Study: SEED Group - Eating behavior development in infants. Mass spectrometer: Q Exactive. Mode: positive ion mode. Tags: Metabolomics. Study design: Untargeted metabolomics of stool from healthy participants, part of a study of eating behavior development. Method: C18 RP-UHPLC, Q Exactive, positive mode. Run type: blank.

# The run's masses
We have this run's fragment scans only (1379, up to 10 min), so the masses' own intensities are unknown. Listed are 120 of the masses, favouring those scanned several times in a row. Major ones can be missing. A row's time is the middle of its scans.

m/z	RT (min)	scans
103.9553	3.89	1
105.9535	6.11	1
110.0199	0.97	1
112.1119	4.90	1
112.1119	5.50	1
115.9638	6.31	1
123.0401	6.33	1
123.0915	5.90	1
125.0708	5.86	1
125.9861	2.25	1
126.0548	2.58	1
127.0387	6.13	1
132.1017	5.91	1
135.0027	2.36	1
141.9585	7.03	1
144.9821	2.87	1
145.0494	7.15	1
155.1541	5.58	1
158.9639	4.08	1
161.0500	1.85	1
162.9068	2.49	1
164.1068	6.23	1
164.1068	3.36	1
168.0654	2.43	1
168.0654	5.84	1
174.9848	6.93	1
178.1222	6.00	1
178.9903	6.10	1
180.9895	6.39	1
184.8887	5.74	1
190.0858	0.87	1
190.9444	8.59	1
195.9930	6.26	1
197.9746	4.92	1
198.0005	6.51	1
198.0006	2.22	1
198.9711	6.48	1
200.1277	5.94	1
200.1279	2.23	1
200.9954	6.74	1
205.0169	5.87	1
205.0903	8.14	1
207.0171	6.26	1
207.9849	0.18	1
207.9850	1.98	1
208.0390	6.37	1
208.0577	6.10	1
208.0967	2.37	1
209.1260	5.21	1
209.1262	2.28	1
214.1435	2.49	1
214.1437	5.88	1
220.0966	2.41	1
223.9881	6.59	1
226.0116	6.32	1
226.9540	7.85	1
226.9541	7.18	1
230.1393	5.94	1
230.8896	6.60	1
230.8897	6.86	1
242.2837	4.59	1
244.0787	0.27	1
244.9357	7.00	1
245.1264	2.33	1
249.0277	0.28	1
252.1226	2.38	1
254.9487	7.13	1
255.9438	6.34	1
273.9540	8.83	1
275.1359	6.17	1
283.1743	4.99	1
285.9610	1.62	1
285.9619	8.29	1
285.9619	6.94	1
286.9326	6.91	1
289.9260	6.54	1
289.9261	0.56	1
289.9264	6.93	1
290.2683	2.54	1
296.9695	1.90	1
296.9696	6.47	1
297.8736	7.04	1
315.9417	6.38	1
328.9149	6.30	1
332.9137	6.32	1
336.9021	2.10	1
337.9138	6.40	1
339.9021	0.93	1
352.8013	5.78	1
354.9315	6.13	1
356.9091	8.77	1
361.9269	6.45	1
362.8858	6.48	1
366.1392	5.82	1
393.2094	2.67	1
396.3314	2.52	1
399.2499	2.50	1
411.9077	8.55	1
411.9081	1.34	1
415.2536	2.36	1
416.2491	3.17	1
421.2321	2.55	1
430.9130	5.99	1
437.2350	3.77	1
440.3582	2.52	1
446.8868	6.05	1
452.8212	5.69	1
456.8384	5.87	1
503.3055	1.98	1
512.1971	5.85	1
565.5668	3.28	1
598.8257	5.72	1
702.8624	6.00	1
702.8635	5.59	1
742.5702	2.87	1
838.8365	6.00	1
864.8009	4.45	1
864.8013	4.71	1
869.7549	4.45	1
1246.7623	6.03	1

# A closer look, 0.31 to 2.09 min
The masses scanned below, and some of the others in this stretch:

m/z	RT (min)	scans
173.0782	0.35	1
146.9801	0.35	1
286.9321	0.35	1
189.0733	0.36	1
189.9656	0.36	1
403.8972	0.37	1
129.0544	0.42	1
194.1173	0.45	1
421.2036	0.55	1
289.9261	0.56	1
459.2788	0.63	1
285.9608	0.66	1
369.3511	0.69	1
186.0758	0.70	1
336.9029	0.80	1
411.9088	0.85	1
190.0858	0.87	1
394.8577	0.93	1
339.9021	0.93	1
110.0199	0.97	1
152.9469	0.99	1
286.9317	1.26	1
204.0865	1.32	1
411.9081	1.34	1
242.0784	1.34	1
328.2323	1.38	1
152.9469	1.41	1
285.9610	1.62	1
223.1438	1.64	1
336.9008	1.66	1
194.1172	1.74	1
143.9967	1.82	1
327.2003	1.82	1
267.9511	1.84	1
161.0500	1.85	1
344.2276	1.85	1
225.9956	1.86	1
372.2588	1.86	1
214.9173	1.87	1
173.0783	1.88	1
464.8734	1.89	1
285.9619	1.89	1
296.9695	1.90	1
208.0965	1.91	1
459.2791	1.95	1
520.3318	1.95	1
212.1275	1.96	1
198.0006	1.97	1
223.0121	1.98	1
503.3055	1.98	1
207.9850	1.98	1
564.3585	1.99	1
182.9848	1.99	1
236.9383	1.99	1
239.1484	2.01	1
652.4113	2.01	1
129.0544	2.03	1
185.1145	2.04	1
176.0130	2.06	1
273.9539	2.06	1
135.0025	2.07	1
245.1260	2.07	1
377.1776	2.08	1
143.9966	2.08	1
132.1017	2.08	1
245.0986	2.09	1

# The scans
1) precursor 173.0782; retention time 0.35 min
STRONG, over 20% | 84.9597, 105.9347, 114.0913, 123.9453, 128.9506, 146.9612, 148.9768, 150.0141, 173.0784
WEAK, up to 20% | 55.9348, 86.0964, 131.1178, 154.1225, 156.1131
Unassigned.

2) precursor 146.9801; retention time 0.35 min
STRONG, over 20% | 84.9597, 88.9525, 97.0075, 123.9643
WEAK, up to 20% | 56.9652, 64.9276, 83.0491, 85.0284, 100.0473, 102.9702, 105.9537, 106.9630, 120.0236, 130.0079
Reads as inorganic or metal-containing ion. This scan alone may not settle the call.

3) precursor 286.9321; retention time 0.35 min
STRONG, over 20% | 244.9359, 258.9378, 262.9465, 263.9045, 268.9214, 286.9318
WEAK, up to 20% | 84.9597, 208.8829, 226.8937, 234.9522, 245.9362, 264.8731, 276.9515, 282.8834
Reads as inorganic or metal-containing ion.

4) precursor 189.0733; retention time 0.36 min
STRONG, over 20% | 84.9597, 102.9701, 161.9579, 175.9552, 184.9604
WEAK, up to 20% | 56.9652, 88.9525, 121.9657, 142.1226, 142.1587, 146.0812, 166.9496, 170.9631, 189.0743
Best ion formula, uncertain: C7H10N4NaO+. This ion alone may not settle the call. Some main peaks are unassigned, so the spectrum may be mixed.

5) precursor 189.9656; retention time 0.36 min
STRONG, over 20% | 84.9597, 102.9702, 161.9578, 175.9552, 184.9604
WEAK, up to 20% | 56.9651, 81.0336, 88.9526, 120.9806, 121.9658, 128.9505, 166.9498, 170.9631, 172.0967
Reads as inorganic or metal-containing ion.

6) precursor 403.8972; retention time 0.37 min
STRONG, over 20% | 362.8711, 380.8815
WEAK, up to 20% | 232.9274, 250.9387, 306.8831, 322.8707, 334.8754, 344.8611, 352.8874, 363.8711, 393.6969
Reads as inorganic or metal-containing ion.

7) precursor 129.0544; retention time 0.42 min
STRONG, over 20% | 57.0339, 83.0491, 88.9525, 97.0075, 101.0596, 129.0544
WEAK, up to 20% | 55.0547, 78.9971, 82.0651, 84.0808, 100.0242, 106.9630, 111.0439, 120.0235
Precursor loses H2O to 111.0439, CO to 101.0596, CH2O2 to 83.0491, C2H2O3 to 55.0547. Low-mass fragments fit 111.0439 C6H7O2+, 101.0596 C5H9O2+, 83.0491 C5H7O+, 57.0339 C3H5O+, 55.0547 C4H7+.

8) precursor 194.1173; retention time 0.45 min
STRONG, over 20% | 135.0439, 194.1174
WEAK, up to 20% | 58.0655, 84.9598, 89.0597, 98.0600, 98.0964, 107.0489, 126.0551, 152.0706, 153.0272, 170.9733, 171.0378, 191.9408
Assigned product ions: 135.0439 C8H7O2+, 98.0600 C5H8NO+, 58.0655 C3H8N+. The ion is C11H16NO2+.
Candidates for C11H16NO2 [M]+, with the chance of each: 6% C[N+](C)(C)CC(=O)c1ccc(O)cc1 (in silico); 4% (4-carboxyphenyl)methyl-trimethylazanium, C[N+](C)(C)Cc1ccc(C(=O)O)cc1; 90% none of these

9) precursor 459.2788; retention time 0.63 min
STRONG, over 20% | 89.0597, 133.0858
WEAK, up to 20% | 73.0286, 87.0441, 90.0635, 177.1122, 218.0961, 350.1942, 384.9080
C20H42O11, seen as [M+H]+; assigned to decaethylene glycol, OCCOCCOCCOCCOCCOCCOCCOCCOCCOCCO. Class: Organooxygen compounds.
Candidates for C20H42O11 [M+H]+, with the chance of each: 92% decaethylene glycol, OCCOCCOCCOCCOCCOCCOCCOCCOCCOCCO; 8% none of these

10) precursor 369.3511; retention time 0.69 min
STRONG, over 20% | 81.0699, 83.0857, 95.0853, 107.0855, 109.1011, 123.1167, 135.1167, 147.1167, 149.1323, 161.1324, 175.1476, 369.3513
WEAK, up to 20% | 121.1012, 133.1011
The ion is C27H45+. Class: Steroids and steroid derivatives.

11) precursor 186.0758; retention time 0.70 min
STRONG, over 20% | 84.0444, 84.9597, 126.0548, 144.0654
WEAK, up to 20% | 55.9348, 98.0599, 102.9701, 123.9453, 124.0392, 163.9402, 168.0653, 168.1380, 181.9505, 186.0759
The ion is C8H12NO4+.
Candidates for C8H13NO5 [M+H-H2O]+, with the chance of each: 17% CC(=O)NC1C2OCC(O2)C(O)C1O; 83% none of these

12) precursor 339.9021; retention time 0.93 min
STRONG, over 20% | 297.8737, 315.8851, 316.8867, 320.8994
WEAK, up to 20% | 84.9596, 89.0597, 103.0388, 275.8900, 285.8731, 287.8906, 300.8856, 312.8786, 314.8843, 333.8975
Reads as inorganic or metal-containing ion.

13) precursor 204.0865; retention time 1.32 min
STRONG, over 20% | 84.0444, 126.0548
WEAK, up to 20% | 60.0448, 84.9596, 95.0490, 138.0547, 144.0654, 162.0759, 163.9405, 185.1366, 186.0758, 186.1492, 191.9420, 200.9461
The ion is C8H14NO5+.

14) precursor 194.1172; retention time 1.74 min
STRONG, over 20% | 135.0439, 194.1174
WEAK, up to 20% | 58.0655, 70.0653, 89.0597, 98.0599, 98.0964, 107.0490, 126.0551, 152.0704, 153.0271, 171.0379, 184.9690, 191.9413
Assigned ions: 135.0439 C8H7O2+, 98.0599 C5H8NO+, 58.0655 C3H8N+. The ion is C11H16NO2+.
Candidates for C11H16NO2 [M]+, with the chance of each: 6% C[N+](C)(C)CC(=O)c1ccc(O)cc1 (in silico); 4% (4-carboxyphenyl)methyl-trimethylazanium, C[N+](C)(C)Cc1ccc(C(=O)O)cc1; 90% none of these

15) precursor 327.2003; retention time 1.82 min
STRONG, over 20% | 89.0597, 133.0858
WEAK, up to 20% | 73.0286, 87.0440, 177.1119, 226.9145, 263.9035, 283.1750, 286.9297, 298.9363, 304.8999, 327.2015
C14H30O8, seen as [M+H]+; assigned to heptaethylene glycol, OCCOCCOCCOCCOCCOCCOCCO. Class: Organooxygen compounds.
Candidates for C14H30O8 [M+H]+, with the chance of each: 98% heptaethylene glycol, OCCOCCOCCOCCOCCOCCOCCO; 2% none of these

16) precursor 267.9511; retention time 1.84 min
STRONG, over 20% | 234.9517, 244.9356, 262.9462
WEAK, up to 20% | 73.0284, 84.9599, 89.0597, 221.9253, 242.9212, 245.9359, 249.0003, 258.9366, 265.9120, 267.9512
Reads as inorganic or metal-containing ion.

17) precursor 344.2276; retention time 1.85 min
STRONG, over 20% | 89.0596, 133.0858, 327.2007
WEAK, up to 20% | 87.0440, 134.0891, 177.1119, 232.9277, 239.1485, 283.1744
C14H30O8, seen as [M+NH4]+; assigned to heptaethylene glycol, OCCOCCOCCOCCOCCOCCOCCO. Class: Organooxygen compounds.
Candidates for C14H30O8 [M+NH4]+, with the chance of each: 96% heptaethylene glycol, OCCOCCOCCOCCOCCOCCOCCO; 4% none of these

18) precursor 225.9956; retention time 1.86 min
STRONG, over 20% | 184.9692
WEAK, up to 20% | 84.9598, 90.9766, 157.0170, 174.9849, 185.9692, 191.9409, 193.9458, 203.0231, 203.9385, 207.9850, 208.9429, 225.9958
Reads as inorganic or metal-containing ion.

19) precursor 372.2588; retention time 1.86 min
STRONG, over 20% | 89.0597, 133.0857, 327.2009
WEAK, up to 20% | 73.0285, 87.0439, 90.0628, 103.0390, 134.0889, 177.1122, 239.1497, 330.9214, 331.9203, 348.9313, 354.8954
Fragment formulas: 327.2009 C14H31O8+, 133.0857 C6H13O3+, 89.0597 C4H9O2+. Ion C16H38NO8+, likely [M+NH4]+ of C16H34O8; structure open. Class: Organooxygen compounds.

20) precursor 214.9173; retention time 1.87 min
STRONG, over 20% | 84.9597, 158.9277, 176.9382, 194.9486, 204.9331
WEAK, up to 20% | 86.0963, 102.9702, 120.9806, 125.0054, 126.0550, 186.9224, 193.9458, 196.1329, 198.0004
Reads as inorganic or metal-containing ion.

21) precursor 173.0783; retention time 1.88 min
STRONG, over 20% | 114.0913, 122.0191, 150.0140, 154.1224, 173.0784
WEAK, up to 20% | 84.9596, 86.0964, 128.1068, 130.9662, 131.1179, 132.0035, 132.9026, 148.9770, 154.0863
Not annotated.

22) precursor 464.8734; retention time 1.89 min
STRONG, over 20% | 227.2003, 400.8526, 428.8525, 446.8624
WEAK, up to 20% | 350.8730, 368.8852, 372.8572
Reads as inorganic or metal-containing ion.

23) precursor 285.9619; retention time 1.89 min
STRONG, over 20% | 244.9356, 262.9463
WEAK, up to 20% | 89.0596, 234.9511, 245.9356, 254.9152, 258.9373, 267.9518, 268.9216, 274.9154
Reads as inorganic or metal-containing ion.

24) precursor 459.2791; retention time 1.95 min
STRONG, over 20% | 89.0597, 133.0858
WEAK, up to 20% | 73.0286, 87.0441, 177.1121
Assigned product ions: 177.1121 C8H17O4+, 133.0858 C6H13O3+, 89.0597 C4H9O2+. C20H42O11, seen as [M+H]+; assigned to decaethylene glycol, OCCOCCOCCOCCOCCOCCOCCOCCOCCOCCO. Class: Organooxygen compounds.
Candidates for C20H42O11 [M+H]+, with the chance of each: 92% decaethylene glycol, OCCOCCOCCOCCOCCOCCOCCOCCOCCOCCO; 8% none of these

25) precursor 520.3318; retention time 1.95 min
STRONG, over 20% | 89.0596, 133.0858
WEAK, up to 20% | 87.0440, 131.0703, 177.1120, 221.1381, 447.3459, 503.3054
Losses: H3N (ammonia) to 503.3054. [M+NH4]+, C22H46O12, OCCOCCOCCOCCOCCOCCOCCOCCOCCOCCOCCO, undecaethylene glycol [level 2]

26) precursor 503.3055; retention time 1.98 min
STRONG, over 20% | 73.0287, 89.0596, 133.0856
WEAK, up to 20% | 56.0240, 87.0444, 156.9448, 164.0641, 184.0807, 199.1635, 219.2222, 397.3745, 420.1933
Comes out with scan 25, and together they fit one molecule, C22H46O12, as [M+NH4]+ there and [M+H]+ here. [M+H]+ of C22H46O12, probably undecaethylene glycol, OCCOCCOCCOCCOCCOCCOCCOCCOCCOCCOCCO. This scan alone may not settle the call.
Candidates for C22H46O12 [M+H]+, with the chance of each: 90% undecaethylene glycol, OCCOCCOCCOCCOCCOCCOCCOCCOCCOCCOCCO; 10% none of these

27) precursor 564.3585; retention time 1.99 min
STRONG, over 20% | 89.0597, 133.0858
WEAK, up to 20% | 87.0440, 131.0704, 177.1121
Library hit: dodecaethylene glycol; C24H50O13; [M+NH4]+; OCCOCCOCCOCCOCCOCCOCCOCCOCCOCCOCCOCCO. Compound class: Organic oxygen compounds / Organooxygen compounds.

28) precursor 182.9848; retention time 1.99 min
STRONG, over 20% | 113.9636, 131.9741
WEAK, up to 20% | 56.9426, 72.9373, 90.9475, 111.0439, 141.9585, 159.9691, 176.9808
Reads as inorganic or metal-containing ion.

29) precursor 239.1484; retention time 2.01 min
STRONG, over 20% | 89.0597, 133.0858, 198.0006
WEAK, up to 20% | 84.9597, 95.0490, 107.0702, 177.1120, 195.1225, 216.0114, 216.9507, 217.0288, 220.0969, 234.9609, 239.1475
[M+H]+ of C10H22O6, probably pentaethylene glycol, OCCOCCOCCOCCOCCO. Class: Organooxygen compounds. This scan alone may not settle the call.
Candidates for C10H22O6 [M+H]+, with the chance of each: 81% pentaethylene glycol, OCCOCCOCCOCCOCCO; 19% none of these

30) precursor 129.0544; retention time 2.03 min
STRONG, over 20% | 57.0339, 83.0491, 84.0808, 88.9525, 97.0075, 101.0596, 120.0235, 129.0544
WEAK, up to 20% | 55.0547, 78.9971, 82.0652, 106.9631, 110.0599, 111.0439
Precursor loses H2O to 111.0439, CO to 101.0596, CH2O2 to 83.0491, C2H2O3 to 55.0547. Low-mass fragments fit 111.0439 C6H7O2+, 101.0596 C5H9O2+, 83.0491 C5H7O+, 57.0339 C3H5O+, 55.0547 C4H7+.

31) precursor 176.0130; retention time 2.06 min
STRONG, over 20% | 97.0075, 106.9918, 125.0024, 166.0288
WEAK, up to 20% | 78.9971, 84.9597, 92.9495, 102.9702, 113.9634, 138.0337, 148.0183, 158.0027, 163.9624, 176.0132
Reads as calcium adduct ion (CaC6H6N3O+).

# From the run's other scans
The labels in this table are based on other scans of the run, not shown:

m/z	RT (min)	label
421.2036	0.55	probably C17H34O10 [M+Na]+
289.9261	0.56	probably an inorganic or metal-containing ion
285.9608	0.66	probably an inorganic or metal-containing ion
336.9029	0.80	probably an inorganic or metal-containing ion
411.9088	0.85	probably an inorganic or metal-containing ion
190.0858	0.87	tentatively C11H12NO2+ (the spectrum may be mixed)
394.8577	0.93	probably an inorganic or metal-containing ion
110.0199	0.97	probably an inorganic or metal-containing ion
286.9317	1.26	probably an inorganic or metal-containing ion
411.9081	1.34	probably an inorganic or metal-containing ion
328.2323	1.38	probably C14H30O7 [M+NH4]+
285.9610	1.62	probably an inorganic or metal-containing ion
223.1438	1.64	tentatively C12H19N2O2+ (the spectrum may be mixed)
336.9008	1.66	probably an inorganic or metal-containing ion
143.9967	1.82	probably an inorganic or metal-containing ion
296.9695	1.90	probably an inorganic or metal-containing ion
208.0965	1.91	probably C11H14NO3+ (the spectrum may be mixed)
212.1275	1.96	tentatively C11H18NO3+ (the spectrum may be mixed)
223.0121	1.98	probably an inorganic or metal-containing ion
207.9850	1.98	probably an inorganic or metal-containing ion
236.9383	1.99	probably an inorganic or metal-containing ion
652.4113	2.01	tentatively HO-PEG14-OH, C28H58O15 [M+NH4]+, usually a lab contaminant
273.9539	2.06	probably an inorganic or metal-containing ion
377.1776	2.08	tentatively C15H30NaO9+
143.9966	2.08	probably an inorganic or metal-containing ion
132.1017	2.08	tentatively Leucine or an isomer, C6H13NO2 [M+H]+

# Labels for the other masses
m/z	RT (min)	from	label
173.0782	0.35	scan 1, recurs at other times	no label (perhaps background, or a peak's tail)
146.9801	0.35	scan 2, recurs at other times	probably an inorganic or metal-containing ion (perhaps background, or a peak's tail)
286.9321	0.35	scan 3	probably an inorganic or metal-containing ion
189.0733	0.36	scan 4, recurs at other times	tentatively C7H10N4NaO+ (the spectrum may be mixed) (perhaps background, or a peak's tail)
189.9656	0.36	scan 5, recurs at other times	probably an inorganic or metal-containing ion (perhaps background, or a peak's tail)
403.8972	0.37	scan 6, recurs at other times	probably an inorganic or metal-containing ion (perhaps background, or a peak's tail)
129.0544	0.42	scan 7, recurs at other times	no label (perhaps background, or a peak's tail)
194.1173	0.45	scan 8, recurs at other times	C11H16NO2+ (perhaps background, or a peak's tail)
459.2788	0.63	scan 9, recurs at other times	decaethylene glycol, C20H42O11 [M+H]+, usually a lab contaminant (perhaps background, or a peak's tail)
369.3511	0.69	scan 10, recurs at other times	C27H45+ (perhaps background, or a peak's tail)
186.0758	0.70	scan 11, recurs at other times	C8H12NO4+ (perhaps background, or a peak's tail)
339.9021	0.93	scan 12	probably an inorganic or metal-containing ion
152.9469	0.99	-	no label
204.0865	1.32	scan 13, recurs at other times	C8H14NO5+ (perhaps background, or a peak's tail)
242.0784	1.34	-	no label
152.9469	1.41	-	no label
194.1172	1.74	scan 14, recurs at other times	C11H16NO2+ (perhaps background, or a peak's tail)
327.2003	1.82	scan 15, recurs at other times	heptaethylene glycol, C14H30O8 [M+H]+, usually a lab contaminant (perhaps background, or a peak's tail)
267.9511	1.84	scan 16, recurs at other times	probably an inorganic or metal-containing ion (perhaps background, or a peak's tail)
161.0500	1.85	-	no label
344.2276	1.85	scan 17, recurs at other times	heptaethylene glycol, C14H30O8 [M+NH4]+, usually a lab contaminant (perhaps background, or a peak's tail)
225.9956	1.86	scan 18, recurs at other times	probably an inorganic or metal-containing ion (perhaps background, or a peak's tail)
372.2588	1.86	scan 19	probably C16H34O8 [M+NH4]+
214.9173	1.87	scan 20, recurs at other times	probably an inorganic or metal-containing ion (perhaps background, or a peak's tail)
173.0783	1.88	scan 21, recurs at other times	no label (perhaps background, or a peak's tail)
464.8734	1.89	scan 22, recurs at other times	probably an inorganic or metal-containing ion (perhaps background, or a peak's tail)
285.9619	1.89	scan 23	probably an inorganic or metal-containing ion
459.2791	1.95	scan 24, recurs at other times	decaethylene glycol, C20H42O11 [M+H]+, usually a lab contaminant (perhaps background, or a peak's tail)
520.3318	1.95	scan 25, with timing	probably [M+NH4]+ of the molecule that gives 503.3055 (likely undecaethylene glycol), usually a lab contaminant
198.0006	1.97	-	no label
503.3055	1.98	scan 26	likely undecaethylene glycol, C22H46O12 [M+H]+, usually a lab contaminant
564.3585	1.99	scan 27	putatively dodecaethylene glycol, C24H50O13 [M+NH4]+, usually a lab contaminant
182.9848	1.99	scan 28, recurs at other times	probably an inorganic or metal-containing ion (perhaps background, or a peak's tail)
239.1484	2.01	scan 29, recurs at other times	likely pentaethylene glycol, C10H22O6 [M+H]+, usually a lab contaminant (perhaps background, or a peak's tail)
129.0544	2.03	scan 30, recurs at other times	no label (perhaps background, or a peak's tail)
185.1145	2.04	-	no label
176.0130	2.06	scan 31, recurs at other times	probably a calcium adduct ion (perhaps background, or a peak's tail)
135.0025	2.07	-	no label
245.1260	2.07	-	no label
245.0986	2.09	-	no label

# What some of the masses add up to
- At 1.98 min, 2 masses probably come from one molecule, likely undecaethylene glycol (C22H46O12), usually a lab contaminant: 503.3055 [M+H]+ and 520.3318 [M+NH4]+.